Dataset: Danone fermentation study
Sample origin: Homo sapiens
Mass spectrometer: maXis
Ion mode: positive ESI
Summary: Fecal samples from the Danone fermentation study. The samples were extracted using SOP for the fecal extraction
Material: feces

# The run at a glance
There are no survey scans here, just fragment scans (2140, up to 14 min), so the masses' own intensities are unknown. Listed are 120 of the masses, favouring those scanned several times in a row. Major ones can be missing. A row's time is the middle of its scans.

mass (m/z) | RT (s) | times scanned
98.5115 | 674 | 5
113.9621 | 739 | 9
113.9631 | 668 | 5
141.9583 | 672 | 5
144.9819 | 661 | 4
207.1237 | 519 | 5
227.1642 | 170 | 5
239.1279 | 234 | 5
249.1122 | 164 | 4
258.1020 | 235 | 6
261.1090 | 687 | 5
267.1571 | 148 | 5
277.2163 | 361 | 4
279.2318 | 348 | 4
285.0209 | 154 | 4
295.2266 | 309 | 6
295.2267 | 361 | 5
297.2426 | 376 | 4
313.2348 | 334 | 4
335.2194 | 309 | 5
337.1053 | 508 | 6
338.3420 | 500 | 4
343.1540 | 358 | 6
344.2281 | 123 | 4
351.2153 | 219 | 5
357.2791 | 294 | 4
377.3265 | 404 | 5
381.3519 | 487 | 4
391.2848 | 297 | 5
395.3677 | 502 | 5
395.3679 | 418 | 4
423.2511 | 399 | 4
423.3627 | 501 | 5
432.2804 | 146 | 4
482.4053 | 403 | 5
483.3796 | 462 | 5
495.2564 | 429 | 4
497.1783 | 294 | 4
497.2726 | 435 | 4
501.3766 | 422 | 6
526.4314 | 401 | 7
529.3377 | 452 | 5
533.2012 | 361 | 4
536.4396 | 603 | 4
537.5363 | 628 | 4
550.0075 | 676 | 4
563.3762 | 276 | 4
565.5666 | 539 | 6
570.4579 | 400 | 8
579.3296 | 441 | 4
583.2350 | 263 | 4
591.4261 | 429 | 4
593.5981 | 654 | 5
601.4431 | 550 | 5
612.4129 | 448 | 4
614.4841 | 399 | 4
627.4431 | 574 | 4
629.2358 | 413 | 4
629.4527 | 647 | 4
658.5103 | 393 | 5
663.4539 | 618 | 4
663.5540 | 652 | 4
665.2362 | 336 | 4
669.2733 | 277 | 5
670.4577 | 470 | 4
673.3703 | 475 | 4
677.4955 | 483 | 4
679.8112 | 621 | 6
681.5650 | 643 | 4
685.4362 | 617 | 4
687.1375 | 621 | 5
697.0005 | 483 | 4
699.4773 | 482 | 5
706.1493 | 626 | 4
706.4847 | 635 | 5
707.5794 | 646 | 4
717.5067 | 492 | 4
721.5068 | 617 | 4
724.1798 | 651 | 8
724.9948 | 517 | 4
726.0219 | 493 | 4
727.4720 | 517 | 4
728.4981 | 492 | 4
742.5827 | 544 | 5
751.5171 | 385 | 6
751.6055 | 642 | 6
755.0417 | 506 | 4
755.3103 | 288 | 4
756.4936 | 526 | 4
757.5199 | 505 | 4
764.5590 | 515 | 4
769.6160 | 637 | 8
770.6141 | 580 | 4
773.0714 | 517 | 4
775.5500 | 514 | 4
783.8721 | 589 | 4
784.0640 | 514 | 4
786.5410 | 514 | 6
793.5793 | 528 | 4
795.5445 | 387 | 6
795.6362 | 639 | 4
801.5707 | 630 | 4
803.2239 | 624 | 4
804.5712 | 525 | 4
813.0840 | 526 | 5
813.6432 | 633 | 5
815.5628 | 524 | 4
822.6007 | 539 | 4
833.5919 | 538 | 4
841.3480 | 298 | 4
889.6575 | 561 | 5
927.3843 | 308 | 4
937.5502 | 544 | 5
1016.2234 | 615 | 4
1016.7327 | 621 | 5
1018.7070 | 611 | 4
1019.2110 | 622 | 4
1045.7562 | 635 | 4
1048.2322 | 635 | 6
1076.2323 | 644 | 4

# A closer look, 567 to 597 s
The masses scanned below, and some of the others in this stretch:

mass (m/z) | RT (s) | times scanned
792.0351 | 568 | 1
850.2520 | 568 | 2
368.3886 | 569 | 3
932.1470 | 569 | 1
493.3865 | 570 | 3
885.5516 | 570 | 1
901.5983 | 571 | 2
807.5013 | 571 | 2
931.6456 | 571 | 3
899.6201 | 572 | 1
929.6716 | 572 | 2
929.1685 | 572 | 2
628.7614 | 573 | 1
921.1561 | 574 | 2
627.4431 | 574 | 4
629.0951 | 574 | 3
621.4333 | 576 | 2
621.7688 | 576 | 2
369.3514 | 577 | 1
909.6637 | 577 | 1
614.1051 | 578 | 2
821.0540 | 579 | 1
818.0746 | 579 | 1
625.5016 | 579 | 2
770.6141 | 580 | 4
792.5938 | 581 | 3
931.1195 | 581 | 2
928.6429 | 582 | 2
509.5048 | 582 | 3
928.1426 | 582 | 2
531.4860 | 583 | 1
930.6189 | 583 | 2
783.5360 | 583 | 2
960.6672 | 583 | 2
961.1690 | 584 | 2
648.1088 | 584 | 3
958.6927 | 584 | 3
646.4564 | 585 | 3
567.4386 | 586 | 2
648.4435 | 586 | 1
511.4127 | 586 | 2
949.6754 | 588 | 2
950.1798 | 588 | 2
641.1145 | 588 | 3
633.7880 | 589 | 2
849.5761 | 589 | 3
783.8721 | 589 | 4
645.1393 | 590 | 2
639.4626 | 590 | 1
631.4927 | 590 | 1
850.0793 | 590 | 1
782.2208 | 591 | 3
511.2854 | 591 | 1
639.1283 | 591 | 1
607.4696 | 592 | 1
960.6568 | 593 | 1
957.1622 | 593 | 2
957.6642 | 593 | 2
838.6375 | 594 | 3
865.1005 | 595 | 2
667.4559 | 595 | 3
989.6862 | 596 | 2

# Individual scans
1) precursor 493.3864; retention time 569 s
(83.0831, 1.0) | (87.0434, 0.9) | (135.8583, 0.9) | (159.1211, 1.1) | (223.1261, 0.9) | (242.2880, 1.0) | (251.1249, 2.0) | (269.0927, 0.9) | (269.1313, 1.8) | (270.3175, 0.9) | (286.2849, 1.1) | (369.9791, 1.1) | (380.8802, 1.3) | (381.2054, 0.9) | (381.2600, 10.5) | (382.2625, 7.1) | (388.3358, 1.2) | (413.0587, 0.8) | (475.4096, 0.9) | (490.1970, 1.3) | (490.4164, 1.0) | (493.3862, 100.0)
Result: Tentative composition C28H54NaO5+. This scan alone may not settle the call.

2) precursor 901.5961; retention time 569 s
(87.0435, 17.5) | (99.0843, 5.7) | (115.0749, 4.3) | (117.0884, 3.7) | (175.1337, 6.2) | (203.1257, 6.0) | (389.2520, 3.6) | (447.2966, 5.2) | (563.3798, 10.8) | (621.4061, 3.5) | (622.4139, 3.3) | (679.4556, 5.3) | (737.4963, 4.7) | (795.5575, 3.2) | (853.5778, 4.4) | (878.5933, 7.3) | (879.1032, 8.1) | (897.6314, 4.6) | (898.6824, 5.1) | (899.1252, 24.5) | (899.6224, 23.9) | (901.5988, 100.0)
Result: Fragments with one fitting formula: 87.0435 C4H7O2+.

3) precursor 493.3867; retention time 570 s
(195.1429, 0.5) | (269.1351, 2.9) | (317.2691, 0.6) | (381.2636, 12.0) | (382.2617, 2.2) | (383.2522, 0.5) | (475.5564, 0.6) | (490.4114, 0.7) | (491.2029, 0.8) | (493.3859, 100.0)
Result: Ranked ion formulas (unconfirmed): C30H53O5+, score 0.11.

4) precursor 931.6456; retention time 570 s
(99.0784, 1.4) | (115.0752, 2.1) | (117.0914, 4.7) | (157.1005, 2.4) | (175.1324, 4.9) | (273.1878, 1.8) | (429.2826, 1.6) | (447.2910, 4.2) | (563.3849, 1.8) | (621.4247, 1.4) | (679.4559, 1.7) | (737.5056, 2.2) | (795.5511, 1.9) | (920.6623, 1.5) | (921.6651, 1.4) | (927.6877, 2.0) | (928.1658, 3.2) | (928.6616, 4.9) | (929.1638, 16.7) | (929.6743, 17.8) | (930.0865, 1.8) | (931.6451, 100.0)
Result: Fragments with one fitting formula: 157.1005 C12H13+, 117.0914 C6H13O2+.

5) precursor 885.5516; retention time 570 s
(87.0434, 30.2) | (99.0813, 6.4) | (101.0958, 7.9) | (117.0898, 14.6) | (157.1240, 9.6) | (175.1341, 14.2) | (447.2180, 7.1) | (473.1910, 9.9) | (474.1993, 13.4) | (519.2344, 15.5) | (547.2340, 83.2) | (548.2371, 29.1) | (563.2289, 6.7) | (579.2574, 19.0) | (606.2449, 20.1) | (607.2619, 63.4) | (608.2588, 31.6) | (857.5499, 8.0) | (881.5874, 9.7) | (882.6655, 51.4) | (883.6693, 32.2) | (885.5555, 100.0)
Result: Ion C55H73N4O6+, likely [M+H]+ of C55H72N4O6; structure open. (p = 0.77). Likely class: Tetrapyrroles and derivatives.
Peaks:
m/z 87.0434 C4H7O2+
m/z 101.0958 C6H13O+
m/z 117.0898 C6H13O2+
m/z 175.1341 C12H17N+•
m/z 473.1910 C36H25O+
m/z 474.1993 C27H28N3O5+
m/z 547.2340 C33H31N4O4+
m/z 563.2289 C33H31N4O5+
m/z 579.2574 C34H35N4O5+
m/z 606.2449 C35H34N4O6+•
m/z 608.2588 C35H36N4O6+•
m/z 857.5499 C54H73N4O5+ (loss of CO)
m/z 885.5555 C55H73N4O6+ precursor

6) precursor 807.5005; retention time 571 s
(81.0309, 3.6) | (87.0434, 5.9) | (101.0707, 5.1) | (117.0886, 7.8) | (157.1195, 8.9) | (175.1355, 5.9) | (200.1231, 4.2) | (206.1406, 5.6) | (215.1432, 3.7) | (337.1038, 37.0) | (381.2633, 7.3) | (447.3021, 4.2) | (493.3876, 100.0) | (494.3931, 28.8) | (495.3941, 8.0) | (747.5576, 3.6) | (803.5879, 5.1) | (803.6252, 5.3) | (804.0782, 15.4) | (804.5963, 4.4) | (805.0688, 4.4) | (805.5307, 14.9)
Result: Fragments with one fitting formula: 101.0707 C4H9N2O+, 87.0434 C4H7O2+.

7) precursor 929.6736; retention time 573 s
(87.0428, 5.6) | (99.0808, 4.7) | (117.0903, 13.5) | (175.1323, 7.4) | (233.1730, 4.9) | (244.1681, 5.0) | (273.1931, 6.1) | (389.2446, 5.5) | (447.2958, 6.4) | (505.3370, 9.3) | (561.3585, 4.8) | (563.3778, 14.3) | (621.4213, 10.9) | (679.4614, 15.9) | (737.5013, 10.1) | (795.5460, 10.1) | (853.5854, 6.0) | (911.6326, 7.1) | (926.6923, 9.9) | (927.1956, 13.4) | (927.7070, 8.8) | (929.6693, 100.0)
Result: Fragments with one fitting formula: 99.0808 C6H11O+, 87.0428 C4H7O2+.

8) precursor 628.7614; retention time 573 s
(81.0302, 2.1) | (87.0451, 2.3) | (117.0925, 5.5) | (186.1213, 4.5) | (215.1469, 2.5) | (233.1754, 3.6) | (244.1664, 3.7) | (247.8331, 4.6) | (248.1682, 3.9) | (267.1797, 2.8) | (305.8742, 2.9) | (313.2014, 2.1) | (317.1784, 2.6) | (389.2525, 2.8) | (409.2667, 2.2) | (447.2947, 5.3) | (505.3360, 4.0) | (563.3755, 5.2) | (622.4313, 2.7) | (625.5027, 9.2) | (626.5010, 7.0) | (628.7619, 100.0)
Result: Likely inorganic or metal-containing ion. This scan alone may not settle the call. (p = 0.76)

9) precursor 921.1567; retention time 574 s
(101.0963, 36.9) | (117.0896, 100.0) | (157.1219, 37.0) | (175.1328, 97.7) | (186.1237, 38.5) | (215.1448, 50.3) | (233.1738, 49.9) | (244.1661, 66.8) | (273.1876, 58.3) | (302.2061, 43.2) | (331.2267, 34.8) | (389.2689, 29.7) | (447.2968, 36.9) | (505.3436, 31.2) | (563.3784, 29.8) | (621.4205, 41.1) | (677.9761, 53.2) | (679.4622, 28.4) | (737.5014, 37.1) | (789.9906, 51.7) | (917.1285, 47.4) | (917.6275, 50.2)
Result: Fragments with one fitting formula: 101.0963 C6H13O+.

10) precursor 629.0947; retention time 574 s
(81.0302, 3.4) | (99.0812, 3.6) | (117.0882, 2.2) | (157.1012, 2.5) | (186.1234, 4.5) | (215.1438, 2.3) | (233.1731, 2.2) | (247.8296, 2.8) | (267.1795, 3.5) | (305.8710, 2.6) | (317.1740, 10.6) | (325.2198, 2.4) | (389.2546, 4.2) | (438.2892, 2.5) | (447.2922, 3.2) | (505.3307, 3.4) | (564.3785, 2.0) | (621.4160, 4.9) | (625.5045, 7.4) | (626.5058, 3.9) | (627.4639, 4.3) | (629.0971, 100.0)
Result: Fragments with one fitting formula: 157.1012 C12H13+, 99.0812 C6H11O+.

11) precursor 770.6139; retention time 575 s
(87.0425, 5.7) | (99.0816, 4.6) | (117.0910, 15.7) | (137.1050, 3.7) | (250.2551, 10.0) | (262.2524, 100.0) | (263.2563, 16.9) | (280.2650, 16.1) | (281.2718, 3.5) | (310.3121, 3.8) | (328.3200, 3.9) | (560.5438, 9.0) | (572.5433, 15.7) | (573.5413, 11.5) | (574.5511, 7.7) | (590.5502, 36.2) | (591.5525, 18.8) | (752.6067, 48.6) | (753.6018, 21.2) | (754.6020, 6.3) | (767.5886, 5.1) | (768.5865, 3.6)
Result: Ion C44H84NO9+, likely [M+H]+ of C44H83NO9; structure open. This scan alone may not settle the call. (p = 0.76).
Peaks:
m/z 117.0910 C6H13O2+
m/z 262.2524 C18H32N+
m/z 574.5511 C38H72NO2+ (loss of C6H12O7)
m/z 590.5502 C38H72NO3+ (loss of C6H12O6)

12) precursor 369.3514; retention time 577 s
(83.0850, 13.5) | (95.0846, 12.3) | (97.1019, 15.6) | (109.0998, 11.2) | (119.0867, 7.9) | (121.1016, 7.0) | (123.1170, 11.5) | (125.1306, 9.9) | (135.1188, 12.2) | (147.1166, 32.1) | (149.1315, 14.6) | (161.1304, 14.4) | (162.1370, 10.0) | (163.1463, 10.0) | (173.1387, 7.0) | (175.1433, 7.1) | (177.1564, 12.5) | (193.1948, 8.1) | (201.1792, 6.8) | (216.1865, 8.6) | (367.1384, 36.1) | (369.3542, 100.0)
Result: Fragments with one fitting formula: 149.1315 C11H17+, 147.1166 C11H15+, 123.1170 C9H15+, 121.1016 C9H13+, 97.1019 C7H13+, 95.0846 C7H11+, 83.0850 C6H11+.

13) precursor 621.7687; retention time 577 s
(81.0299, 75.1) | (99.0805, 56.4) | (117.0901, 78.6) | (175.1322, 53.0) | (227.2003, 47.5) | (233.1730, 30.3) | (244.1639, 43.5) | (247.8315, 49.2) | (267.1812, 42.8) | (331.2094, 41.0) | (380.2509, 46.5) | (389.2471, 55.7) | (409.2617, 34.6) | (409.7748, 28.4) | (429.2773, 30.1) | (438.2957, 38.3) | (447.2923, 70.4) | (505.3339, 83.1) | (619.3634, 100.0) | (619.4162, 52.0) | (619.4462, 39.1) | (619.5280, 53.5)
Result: Fragments with one fitting formula: 99.0805 C6H11O+.

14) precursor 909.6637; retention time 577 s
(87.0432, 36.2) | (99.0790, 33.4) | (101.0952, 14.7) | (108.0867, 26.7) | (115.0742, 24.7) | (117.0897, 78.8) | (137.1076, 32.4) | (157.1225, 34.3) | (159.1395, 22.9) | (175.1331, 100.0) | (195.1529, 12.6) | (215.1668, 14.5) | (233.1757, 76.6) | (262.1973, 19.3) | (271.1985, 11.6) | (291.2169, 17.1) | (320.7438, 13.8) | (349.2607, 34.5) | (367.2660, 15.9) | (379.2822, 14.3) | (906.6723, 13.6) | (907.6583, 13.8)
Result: Fragments with one fitting formula: 157.1225 C9H17O2+, 137.1076 C8H13N2+, 87.0432 C4H7O2+.

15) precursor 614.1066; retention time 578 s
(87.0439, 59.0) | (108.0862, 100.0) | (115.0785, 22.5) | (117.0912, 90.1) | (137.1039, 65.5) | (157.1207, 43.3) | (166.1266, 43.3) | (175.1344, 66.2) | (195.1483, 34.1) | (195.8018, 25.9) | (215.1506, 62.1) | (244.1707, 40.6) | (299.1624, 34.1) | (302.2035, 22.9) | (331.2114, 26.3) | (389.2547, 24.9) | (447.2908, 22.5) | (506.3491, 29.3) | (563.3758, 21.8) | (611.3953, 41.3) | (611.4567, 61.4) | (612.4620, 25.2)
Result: Fragments with one fitting formula: 117.0912 C6H13O2+, 87.0439 C4H7O2+.

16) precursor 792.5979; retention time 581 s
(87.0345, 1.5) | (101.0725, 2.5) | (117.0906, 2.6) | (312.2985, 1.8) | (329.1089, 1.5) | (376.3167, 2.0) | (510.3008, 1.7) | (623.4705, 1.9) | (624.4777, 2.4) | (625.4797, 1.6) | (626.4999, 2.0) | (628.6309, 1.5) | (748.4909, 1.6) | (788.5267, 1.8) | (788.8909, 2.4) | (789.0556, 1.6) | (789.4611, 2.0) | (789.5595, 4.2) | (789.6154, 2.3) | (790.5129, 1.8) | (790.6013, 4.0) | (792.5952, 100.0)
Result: Comes out with scan 11, and together they fit one molecule, C44H83NO9, as [M+H]+ there and [M+Na]+ here. So this ion is probably C44H83NNaO9+.

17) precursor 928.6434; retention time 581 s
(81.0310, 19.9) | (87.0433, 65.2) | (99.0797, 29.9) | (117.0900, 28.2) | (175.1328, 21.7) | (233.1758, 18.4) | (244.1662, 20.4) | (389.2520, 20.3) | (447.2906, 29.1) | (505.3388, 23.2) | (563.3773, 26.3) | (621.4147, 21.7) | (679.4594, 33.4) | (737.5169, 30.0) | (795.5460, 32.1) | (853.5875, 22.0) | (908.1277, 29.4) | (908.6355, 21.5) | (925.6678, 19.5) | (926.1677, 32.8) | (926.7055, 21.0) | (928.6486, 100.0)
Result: Neutral losses: HF to 908.6355. Fragments with one fitting formula: 87.0433 C4H7O2+.

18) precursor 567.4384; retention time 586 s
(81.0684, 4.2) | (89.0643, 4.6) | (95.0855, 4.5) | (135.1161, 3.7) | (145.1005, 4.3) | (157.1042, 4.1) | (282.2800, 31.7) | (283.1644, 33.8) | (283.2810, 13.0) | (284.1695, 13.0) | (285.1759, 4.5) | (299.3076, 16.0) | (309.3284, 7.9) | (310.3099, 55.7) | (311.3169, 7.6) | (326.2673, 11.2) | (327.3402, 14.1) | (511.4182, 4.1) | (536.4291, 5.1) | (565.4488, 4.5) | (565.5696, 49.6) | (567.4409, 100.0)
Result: Fragments with one fitting formula: 145.1005 C11H13+, 135.1161 C10H15+, 95.0855 C7H11+.

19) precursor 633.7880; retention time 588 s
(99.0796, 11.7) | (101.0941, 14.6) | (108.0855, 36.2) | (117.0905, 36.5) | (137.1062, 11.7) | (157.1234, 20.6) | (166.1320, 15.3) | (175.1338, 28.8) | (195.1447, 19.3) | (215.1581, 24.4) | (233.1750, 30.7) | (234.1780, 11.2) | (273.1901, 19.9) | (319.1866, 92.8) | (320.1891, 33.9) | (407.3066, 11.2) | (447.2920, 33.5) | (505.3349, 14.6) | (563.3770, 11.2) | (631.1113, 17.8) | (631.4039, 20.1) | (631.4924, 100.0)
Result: Fragments with one fitting formula: 137.1062 C8H13N2+.

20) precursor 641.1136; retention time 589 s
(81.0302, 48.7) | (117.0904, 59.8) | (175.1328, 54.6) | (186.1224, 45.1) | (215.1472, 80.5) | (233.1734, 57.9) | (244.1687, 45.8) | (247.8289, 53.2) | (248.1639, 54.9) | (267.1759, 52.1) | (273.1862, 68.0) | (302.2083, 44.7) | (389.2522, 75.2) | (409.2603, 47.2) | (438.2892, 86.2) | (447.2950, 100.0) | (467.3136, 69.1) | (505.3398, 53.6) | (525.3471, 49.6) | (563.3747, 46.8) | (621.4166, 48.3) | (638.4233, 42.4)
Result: Tentative composition C30H25O16+. This scan alone may not settle the call. Much of the strong signal is not assigned to this ion.

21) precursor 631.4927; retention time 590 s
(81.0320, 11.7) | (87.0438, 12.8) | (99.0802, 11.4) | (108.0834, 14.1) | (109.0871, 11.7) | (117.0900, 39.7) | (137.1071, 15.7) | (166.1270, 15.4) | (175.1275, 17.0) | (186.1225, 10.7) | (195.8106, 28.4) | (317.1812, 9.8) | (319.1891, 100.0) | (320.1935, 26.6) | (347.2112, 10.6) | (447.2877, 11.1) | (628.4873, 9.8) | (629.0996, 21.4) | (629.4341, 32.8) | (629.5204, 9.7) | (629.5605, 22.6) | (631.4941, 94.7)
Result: Fragments with one fitting formula: 137.1071 C8H13N2+, 87.0438 C4H7O2+.

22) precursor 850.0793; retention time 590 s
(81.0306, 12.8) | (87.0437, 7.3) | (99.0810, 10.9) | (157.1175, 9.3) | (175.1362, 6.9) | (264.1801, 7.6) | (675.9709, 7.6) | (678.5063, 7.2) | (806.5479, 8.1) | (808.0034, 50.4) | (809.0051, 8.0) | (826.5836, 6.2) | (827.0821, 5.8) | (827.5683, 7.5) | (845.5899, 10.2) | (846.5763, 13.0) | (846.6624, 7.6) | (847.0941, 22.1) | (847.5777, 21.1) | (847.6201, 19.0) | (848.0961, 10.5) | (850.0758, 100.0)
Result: Fragments with one fitting formula: 99.0810 C6H11O+, 87.0437 C4H7O2+.

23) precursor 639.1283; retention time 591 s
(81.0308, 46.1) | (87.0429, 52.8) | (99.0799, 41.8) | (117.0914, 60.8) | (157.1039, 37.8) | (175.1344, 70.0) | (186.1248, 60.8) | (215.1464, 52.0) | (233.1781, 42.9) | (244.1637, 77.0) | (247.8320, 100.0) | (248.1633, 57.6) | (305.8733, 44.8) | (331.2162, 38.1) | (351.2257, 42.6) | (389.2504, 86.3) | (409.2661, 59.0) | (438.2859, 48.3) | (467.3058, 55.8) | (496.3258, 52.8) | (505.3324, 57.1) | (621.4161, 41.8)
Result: Fragments with one fitting formula: 117.0914 C6H13O2+, 87.0429 C4H7O2+.

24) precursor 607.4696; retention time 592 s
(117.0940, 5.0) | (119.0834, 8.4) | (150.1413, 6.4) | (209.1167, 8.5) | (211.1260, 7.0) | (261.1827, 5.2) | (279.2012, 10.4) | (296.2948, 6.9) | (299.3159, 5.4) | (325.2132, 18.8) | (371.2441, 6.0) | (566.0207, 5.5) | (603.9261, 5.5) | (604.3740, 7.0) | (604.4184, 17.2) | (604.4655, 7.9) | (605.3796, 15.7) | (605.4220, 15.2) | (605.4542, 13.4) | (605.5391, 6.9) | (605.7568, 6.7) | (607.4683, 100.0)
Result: Tentative composition C38H64NaO4+.

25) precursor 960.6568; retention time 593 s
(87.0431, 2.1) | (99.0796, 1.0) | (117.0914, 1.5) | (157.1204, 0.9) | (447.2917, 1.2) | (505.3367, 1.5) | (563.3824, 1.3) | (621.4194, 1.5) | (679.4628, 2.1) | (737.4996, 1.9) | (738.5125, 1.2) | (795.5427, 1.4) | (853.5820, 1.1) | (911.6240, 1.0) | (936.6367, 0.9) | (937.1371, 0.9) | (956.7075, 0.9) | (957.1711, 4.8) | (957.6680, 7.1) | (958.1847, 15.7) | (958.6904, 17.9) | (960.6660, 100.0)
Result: Fragments with one fitting formula: 117.0914 C6H13O2+, 87.0431 C4H7O2+.

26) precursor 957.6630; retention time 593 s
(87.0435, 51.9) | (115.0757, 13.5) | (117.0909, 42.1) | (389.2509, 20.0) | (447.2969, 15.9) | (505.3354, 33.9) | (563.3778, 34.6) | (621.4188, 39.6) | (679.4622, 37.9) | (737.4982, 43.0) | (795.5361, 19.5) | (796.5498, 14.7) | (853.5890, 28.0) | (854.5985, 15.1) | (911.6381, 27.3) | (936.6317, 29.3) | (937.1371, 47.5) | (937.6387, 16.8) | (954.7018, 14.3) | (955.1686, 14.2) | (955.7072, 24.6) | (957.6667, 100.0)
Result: Fragments with one fitting formula: 117.0909 C6H13O2+, 115.0757 C6H11O2+, 87.0435 C4H7O2+.

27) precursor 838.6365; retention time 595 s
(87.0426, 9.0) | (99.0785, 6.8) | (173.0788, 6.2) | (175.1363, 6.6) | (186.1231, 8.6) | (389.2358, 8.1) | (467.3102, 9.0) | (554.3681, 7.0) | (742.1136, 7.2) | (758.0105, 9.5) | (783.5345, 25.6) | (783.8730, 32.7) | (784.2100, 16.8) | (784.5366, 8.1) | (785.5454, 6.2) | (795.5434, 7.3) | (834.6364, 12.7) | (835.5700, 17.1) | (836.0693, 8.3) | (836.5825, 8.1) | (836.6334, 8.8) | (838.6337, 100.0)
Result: Tentative composition C46H89NNaO10+. This ion alone may not settle the call.

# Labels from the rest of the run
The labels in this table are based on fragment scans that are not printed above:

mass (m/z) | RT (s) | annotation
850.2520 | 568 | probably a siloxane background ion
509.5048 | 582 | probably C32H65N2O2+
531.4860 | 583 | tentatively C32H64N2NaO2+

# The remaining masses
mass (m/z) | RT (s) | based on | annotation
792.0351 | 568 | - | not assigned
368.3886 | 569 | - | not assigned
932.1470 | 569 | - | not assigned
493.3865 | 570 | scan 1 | tentatively C28H54NaO5+
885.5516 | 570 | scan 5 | probably C55H72N4O6 [M+H]+
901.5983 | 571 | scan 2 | not assigned
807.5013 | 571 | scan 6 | not assigned
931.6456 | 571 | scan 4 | not assigned
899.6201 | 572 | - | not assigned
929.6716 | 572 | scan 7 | not assigned
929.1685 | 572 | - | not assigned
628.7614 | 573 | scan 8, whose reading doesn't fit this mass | not assigned
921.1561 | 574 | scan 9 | not assigned
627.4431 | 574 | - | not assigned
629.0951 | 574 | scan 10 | not assigned
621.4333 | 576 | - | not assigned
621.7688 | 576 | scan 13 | not assigned
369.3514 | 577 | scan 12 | not assigned
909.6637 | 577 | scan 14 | not assigned
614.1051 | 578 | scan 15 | not assigned
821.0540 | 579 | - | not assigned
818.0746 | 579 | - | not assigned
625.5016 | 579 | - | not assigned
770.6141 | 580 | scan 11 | probably C44H83NO9 [M+H]+
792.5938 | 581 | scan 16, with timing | probably [M+Na]+ of the molecule that gives 770.6141 (C44H83NO9)
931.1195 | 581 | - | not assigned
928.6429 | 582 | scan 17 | not assigned
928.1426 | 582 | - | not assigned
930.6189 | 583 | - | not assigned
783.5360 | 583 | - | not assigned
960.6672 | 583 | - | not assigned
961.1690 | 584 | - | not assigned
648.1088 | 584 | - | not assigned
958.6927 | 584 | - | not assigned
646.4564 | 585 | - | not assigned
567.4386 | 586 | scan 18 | not assigned
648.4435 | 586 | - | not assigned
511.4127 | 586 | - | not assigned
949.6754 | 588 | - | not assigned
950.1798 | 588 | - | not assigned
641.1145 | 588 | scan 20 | tentatively C30H25O16+ (the spectrum may be mixed)
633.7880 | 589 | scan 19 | not assigned
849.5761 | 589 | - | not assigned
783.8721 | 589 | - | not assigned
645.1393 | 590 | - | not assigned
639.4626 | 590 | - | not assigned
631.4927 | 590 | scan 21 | not assigned
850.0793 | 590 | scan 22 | not assigned
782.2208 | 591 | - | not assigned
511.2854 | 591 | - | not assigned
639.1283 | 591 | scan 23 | not assigned
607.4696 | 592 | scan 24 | tentatively C38H64NaO4+
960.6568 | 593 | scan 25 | not assigned
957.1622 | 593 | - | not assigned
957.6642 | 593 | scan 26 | not assigned
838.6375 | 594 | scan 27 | tentatively C46H89NNaO10+
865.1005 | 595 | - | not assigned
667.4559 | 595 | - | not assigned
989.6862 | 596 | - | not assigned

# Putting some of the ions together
- At 580 s, 2 masses probably come from one molecule, C44H83NO9: 770.6141 [M+H]+ and 792.5938 [M+Na]+.